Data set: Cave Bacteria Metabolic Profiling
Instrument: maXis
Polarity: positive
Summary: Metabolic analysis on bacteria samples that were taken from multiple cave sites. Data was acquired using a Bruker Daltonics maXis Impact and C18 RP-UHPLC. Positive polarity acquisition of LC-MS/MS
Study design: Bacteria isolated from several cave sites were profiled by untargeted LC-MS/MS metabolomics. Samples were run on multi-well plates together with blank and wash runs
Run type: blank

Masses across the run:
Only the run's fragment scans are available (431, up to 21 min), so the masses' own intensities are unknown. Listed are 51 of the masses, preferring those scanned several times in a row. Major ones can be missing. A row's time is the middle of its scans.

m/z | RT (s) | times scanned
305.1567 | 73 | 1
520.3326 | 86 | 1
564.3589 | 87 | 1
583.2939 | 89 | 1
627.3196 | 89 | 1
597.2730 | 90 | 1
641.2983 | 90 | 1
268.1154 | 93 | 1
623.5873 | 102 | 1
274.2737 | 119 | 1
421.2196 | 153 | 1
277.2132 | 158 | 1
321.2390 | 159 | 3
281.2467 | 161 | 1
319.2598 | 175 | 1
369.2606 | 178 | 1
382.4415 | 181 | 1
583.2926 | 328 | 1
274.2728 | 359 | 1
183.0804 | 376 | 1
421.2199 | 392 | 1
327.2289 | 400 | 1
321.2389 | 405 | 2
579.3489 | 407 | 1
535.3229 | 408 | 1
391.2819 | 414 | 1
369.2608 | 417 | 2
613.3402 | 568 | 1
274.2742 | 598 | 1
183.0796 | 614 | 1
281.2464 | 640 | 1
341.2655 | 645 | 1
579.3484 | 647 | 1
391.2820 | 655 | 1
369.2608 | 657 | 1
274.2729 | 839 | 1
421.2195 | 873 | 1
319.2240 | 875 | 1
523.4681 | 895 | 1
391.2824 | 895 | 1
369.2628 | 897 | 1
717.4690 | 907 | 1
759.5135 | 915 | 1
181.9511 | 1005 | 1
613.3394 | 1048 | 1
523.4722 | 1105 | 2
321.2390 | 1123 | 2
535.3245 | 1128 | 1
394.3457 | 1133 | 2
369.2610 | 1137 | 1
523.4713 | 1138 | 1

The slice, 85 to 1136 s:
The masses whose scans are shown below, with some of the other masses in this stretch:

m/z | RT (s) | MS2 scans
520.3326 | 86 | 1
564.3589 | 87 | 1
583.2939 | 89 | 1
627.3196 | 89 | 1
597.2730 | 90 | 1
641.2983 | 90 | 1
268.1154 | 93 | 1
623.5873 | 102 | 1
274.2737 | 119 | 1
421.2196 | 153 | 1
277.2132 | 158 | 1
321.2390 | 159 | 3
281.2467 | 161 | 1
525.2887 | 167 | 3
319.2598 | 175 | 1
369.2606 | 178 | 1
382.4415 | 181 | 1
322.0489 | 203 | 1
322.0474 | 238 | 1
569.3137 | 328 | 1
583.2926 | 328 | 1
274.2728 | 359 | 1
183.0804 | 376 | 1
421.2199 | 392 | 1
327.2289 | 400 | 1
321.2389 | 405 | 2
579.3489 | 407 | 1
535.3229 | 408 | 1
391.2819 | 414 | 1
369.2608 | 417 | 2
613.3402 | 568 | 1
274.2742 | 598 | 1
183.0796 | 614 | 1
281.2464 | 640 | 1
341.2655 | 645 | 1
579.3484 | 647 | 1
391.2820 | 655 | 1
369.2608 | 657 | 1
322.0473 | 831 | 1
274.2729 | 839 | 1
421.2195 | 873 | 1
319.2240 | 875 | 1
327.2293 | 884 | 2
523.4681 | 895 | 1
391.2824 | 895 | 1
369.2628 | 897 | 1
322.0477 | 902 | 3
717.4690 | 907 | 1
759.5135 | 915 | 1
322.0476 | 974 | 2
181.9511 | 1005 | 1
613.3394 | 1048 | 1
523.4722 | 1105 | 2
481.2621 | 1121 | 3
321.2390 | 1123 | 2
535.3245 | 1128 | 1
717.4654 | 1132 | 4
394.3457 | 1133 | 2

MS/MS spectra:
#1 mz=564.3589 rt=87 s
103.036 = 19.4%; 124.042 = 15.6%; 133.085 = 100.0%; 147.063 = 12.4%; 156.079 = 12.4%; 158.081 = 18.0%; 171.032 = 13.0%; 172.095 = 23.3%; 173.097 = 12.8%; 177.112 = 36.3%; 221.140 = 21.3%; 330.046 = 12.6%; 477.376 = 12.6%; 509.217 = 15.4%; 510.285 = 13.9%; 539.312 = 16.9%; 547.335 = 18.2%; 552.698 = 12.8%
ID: Best ion formula, uncertain: C24H54NO13+.

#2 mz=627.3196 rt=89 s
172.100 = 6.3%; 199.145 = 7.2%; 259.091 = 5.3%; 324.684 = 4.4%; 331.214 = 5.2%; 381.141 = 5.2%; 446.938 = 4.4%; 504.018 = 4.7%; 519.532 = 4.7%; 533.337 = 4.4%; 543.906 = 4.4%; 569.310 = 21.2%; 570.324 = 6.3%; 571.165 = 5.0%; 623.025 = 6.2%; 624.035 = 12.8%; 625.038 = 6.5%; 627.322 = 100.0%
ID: Best ion formula, uncertain: C31H43N6O8+. This spectrum alone may not be enough to confirm it.

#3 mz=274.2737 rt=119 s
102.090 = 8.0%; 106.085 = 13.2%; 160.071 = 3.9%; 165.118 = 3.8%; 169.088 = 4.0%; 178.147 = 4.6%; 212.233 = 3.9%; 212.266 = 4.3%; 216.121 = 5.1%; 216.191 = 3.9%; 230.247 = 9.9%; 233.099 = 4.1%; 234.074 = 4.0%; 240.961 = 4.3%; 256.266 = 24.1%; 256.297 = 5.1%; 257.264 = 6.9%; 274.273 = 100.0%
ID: Best ion formula, uncertain: C16H36NO2+.

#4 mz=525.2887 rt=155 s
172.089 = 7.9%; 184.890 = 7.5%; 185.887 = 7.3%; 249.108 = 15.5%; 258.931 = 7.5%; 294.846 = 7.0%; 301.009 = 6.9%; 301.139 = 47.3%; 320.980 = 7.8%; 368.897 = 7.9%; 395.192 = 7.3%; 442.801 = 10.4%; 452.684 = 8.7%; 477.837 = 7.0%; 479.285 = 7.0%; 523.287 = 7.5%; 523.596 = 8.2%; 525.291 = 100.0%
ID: Neutral losses: CH2O2 to 479.285. Candidate ion formulas, none certain: C29H41N4O3S+, score 0.09. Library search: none.

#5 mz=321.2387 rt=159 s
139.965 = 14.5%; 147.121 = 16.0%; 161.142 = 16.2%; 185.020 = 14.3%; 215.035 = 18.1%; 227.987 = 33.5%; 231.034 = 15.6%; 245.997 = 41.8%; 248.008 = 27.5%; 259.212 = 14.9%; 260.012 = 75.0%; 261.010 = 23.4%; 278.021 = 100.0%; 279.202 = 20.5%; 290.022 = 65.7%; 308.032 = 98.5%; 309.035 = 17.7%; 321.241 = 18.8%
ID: Best ion formula, uncertain: C18H34NaO3+. This scan alone may not settle the call. Much of the strong signal is not assigned to this ion.

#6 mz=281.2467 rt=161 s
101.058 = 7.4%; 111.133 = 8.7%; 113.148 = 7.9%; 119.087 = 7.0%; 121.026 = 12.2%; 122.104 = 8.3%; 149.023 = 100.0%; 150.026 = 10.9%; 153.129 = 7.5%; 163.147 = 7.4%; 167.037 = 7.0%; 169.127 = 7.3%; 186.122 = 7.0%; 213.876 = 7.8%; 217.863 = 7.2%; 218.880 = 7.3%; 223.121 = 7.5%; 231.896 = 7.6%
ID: Low-mass fragments fit 153.129 C10H17O+. Formula: undetermined. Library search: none.

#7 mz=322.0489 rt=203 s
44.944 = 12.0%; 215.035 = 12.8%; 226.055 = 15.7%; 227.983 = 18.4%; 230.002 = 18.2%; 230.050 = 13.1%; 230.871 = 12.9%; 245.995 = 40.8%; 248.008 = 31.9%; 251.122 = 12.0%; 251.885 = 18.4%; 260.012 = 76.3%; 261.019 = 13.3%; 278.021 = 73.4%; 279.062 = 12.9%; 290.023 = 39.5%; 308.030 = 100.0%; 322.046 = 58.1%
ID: Neutral losses: CH4O to 290.023. Candidate ion formulas, none certain: C13H12N3O5S+, score 0.38. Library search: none.

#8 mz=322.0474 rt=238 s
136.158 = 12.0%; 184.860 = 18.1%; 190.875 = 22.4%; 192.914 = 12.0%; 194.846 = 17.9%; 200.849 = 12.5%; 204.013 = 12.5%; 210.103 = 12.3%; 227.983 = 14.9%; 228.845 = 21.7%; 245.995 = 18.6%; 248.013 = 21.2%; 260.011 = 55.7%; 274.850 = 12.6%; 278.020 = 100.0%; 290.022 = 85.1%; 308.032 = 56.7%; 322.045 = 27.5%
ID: Neutral losses: CH4O to 290.022. Candidate ion formulas, none certain: C15H13ClNO5+, score 0.09. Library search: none.

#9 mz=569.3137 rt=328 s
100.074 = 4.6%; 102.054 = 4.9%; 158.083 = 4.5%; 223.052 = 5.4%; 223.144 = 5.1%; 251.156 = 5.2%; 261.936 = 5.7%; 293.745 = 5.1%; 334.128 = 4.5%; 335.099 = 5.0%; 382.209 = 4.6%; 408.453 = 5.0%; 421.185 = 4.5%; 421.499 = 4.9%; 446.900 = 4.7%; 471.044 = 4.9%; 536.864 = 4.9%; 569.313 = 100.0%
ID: Best ion formula, uncertain: C24H50NaO13+. This ion alone may not settle the call.

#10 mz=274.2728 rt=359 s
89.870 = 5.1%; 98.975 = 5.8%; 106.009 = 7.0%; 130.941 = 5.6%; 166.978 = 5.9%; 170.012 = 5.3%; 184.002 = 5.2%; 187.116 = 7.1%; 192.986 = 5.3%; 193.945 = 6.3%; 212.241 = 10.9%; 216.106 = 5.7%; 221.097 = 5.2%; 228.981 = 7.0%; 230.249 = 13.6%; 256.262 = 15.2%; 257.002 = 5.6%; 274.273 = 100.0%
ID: Best ion formula, uncertain: C16H36NO2+.

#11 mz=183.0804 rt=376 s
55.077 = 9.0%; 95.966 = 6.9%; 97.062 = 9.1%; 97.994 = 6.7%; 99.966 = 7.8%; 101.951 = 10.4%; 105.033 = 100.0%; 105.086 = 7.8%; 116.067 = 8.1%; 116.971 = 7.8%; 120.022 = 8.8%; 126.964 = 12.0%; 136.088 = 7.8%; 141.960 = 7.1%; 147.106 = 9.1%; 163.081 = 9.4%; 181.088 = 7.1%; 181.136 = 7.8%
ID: [M+H]+ of C13H10O; best candidate, uncertain: Benzophenone, O=C(c1ccccc1)c1ccccc1. Confidence 0.57.
Peak assignments: 105.033 C7H5O+ (C6H6 lost)
Chance of each structure for C13H10O [M+H]+: Benzophenone, O=C(c1ccccc1)c1ccccc1, p=57%; Atractylodin, CC=CC#CC#CC=Cc1ccco1, p=14%; other, p=29%

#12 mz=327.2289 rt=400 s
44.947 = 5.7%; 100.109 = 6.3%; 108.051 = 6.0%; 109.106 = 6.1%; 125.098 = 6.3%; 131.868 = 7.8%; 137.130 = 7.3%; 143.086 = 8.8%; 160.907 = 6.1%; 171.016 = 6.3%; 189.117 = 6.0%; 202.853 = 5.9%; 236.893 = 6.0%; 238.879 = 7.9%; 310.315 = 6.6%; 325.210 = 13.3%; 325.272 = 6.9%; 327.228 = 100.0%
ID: The ion is C20H32NaO2+. This ion alone may not settle the call.

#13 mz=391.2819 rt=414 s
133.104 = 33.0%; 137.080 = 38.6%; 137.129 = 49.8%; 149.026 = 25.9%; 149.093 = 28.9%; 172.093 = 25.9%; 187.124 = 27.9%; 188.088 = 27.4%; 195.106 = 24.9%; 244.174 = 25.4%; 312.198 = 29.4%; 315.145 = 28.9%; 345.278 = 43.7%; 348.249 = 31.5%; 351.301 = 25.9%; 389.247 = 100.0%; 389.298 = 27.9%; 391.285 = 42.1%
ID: Neutral losses: CH2O2 to 345.278. Formula: undetermined. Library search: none.

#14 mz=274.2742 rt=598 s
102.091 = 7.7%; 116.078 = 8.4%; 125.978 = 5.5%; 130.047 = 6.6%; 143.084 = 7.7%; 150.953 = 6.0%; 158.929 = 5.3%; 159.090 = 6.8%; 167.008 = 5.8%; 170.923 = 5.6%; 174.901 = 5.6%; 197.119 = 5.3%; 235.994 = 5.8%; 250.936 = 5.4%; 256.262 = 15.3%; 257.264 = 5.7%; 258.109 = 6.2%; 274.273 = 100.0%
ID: Best ion formula, uncertain: C16H36NO2+.

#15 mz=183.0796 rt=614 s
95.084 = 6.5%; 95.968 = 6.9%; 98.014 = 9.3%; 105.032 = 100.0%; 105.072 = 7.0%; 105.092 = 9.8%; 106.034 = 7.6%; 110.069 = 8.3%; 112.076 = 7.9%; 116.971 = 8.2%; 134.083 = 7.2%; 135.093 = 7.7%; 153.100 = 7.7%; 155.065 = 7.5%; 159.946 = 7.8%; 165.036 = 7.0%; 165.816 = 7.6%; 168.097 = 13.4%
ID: The ion is C13H11O+. This scan alone may not settle the call. Much of the strong signal is not assigned to this ion.

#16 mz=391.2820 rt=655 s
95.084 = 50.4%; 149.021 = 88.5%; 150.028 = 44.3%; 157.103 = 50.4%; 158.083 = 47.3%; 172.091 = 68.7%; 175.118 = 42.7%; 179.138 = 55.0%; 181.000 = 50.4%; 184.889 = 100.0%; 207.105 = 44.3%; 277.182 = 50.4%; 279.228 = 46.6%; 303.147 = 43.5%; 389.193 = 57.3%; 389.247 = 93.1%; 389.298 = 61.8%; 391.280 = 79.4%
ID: Best ion formula, uncertain: C24H39O4+. This scan alone may not settle the call. Much of the strong signal is not assigned to this ion.

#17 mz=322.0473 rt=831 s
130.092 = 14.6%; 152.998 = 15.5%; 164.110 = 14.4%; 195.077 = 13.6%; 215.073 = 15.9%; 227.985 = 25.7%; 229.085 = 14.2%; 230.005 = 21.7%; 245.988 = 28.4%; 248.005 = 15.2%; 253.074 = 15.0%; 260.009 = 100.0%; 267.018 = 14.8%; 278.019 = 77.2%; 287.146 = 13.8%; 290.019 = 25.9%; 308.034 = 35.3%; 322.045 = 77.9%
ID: Neutral losses: CH4O to 290.019. Formula: undetermined. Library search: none.

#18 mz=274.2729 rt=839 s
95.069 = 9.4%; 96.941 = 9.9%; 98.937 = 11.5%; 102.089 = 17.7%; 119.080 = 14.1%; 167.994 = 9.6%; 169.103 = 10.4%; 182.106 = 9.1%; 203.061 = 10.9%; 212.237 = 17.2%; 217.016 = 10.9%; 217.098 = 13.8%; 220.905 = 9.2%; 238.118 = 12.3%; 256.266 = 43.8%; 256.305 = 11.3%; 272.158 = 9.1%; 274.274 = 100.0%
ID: Best ion formula, uncertain: C16H36NO2+.

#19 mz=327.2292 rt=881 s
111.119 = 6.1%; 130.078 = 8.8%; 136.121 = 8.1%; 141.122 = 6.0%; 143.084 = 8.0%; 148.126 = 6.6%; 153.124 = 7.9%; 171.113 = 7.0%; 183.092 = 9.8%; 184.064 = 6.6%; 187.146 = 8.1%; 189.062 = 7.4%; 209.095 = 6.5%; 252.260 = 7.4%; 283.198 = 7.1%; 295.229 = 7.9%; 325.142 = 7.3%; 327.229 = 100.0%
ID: The ion is C20H32NaO2+. This ion alone may not settle the call.

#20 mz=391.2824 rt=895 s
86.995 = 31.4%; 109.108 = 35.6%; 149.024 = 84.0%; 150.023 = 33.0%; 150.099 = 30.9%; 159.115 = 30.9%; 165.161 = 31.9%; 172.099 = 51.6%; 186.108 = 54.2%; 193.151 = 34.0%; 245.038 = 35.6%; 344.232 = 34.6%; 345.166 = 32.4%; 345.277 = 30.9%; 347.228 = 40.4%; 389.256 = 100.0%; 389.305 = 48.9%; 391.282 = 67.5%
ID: Best ion formula, uncertain: C24H39O4+. This scan alone may not settle the call. Much of the strong signal is not assigned to this ion.

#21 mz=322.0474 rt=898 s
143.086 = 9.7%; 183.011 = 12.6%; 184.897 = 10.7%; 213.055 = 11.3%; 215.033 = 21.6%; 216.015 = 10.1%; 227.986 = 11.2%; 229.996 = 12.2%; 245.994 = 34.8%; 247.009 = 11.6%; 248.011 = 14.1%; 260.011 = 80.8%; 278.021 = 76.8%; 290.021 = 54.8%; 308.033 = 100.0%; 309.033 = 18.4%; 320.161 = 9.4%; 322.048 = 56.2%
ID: Neutral losses: CH4O to 290.021. Candidate ion formulas, none certain: C13H12N3O5S+, score 0.08. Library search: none.

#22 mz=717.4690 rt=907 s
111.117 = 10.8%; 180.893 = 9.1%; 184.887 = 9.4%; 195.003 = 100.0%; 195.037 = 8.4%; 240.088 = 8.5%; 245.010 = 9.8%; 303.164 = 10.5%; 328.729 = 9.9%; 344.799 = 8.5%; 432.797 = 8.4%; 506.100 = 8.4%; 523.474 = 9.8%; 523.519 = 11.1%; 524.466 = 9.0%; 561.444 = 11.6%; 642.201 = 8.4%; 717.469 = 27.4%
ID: Best ion formula, uncertain: C36H71NaO10P+.
Peak assignments: 111.117 C8H15+; 195.003 C3H9NaO6P+; 717.469 C36H71NaO10P+ precursor

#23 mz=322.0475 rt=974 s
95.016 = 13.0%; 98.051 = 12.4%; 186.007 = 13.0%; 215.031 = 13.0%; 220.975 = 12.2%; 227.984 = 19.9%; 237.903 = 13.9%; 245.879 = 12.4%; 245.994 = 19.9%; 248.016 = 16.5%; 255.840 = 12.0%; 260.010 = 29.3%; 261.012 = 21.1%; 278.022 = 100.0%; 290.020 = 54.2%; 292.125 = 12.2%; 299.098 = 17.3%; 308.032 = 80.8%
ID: Neutral losses: CH4O to 290.020. Formula: undetermined. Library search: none.

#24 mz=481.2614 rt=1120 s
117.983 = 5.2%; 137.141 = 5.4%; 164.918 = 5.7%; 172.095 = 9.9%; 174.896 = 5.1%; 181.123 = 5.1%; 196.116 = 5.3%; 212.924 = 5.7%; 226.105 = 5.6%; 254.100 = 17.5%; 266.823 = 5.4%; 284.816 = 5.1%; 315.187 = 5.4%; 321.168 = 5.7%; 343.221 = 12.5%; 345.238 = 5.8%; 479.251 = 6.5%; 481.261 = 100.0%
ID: Formula: undetermined. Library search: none.

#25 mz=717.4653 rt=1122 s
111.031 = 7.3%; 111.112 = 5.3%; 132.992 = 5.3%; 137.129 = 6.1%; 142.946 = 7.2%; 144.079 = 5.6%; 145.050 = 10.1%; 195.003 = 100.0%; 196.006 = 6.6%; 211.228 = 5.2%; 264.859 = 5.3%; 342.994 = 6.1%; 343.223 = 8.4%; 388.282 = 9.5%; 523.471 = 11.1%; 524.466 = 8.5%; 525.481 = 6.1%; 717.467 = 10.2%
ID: Best ion formula, uncertain: C36H71NaO10P+.
Peak assignments: 111.031 C2H7O5+; 145.050 C6H9O4+; 195.003 C3H9NaO6P+; 717.467 C36H71NaO10P+ precursor

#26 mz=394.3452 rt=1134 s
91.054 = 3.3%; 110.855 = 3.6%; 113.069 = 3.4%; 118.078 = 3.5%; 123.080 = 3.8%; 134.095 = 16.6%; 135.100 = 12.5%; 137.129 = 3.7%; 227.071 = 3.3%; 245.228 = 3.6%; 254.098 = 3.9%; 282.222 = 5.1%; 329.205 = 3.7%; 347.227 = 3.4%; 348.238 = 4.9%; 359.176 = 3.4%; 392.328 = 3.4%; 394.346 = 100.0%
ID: The ion is C28H44N+. This scan alone may not settle the call.

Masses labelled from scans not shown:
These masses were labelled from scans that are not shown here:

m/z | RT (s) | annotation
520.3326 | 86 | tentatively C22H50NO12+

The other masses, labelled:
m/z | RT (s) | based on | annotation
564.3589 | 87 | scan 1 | tentatively C24H54NO13+
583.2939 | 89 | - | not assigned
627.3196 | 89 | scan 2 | tentatively C31H43N6O8+
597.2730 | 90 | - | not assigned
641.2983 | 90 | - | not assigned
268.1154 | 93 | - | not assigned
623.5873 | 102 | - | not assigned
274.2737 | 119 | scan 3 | tentatively C16H36NO2+
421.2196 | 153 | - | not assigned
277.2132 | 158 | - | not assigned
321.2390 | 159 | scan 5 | tentatively C18H34NaO3+ (the spectrum may be mixed)
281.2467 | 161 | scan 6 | not assigned
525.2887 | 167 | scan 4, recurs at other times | not assigned (perhaps background, or a peak's tail)
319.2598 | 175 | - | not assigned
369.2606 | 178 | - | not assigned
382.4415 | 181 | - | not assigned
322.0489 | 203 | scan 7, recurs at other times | not assigned (perhaps background, or a peak's tail)
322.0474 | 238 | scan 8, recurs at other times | not assigned (perhaps background, or a peak's tail)
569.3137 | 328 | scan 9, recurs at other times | tentatively C24H50NaO13+ (perhaps background, or a peak's tail)
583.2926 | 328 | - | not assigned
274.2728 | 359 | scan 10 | tentatively C16H36NO2+
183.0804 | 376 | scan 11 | tentatively Benzophenone, C13H10O [M+H]+, usually a lab contaminant
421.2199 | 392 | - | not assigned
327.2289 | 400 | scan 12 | probably C20H32NaO2+
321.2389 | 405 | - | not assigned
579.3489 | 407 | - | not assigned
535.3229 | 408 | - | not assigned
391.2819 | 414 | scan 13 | not assigned
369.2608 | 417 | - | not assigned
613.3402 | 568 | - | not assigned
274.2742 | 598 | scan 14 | tentatively C16H36NO2+
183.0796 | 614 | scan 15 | probably C13H11O+ (the spectrum may be mixed)
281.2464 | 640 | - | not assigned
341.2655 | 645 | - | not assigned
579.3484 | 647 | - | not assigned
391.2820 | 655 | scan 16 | tentatively C24H39O4+ (the spectrum may be mixed)
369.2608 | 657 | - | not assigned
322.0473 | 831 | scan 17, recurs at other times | not assigned (perhaps background, or a peak's tail)
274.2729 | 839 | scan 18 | tentatively C16H36NO2+
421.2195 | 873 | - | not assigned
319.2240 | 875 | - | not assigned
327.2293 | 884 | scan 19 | probably C20H32NaO2+
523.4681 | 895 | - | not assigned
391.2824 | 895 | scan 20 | tentatively C24H39O4+ (the spectrum may be mixed)
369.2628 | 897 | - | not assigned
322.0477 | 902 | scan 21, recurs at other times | not assigned (perhaps background, or a peak's tail)
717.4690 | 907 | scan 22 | tentatively C36H71NaO10P+
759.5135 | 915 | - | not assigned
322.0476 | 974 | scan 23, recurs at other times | not assigned (perhaps background, or a peak's tail)
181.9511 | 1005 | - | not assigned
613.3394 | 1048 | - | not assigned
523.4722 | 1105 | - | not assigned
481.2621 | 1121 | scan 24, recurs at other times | not assigned (perhaps background, or a peak's tail)
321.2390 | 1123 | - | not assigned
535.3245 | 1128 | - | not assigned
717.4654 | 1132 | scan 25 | tentatively C36H71NaO10P+
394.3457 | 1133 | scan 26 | probably C28H44N+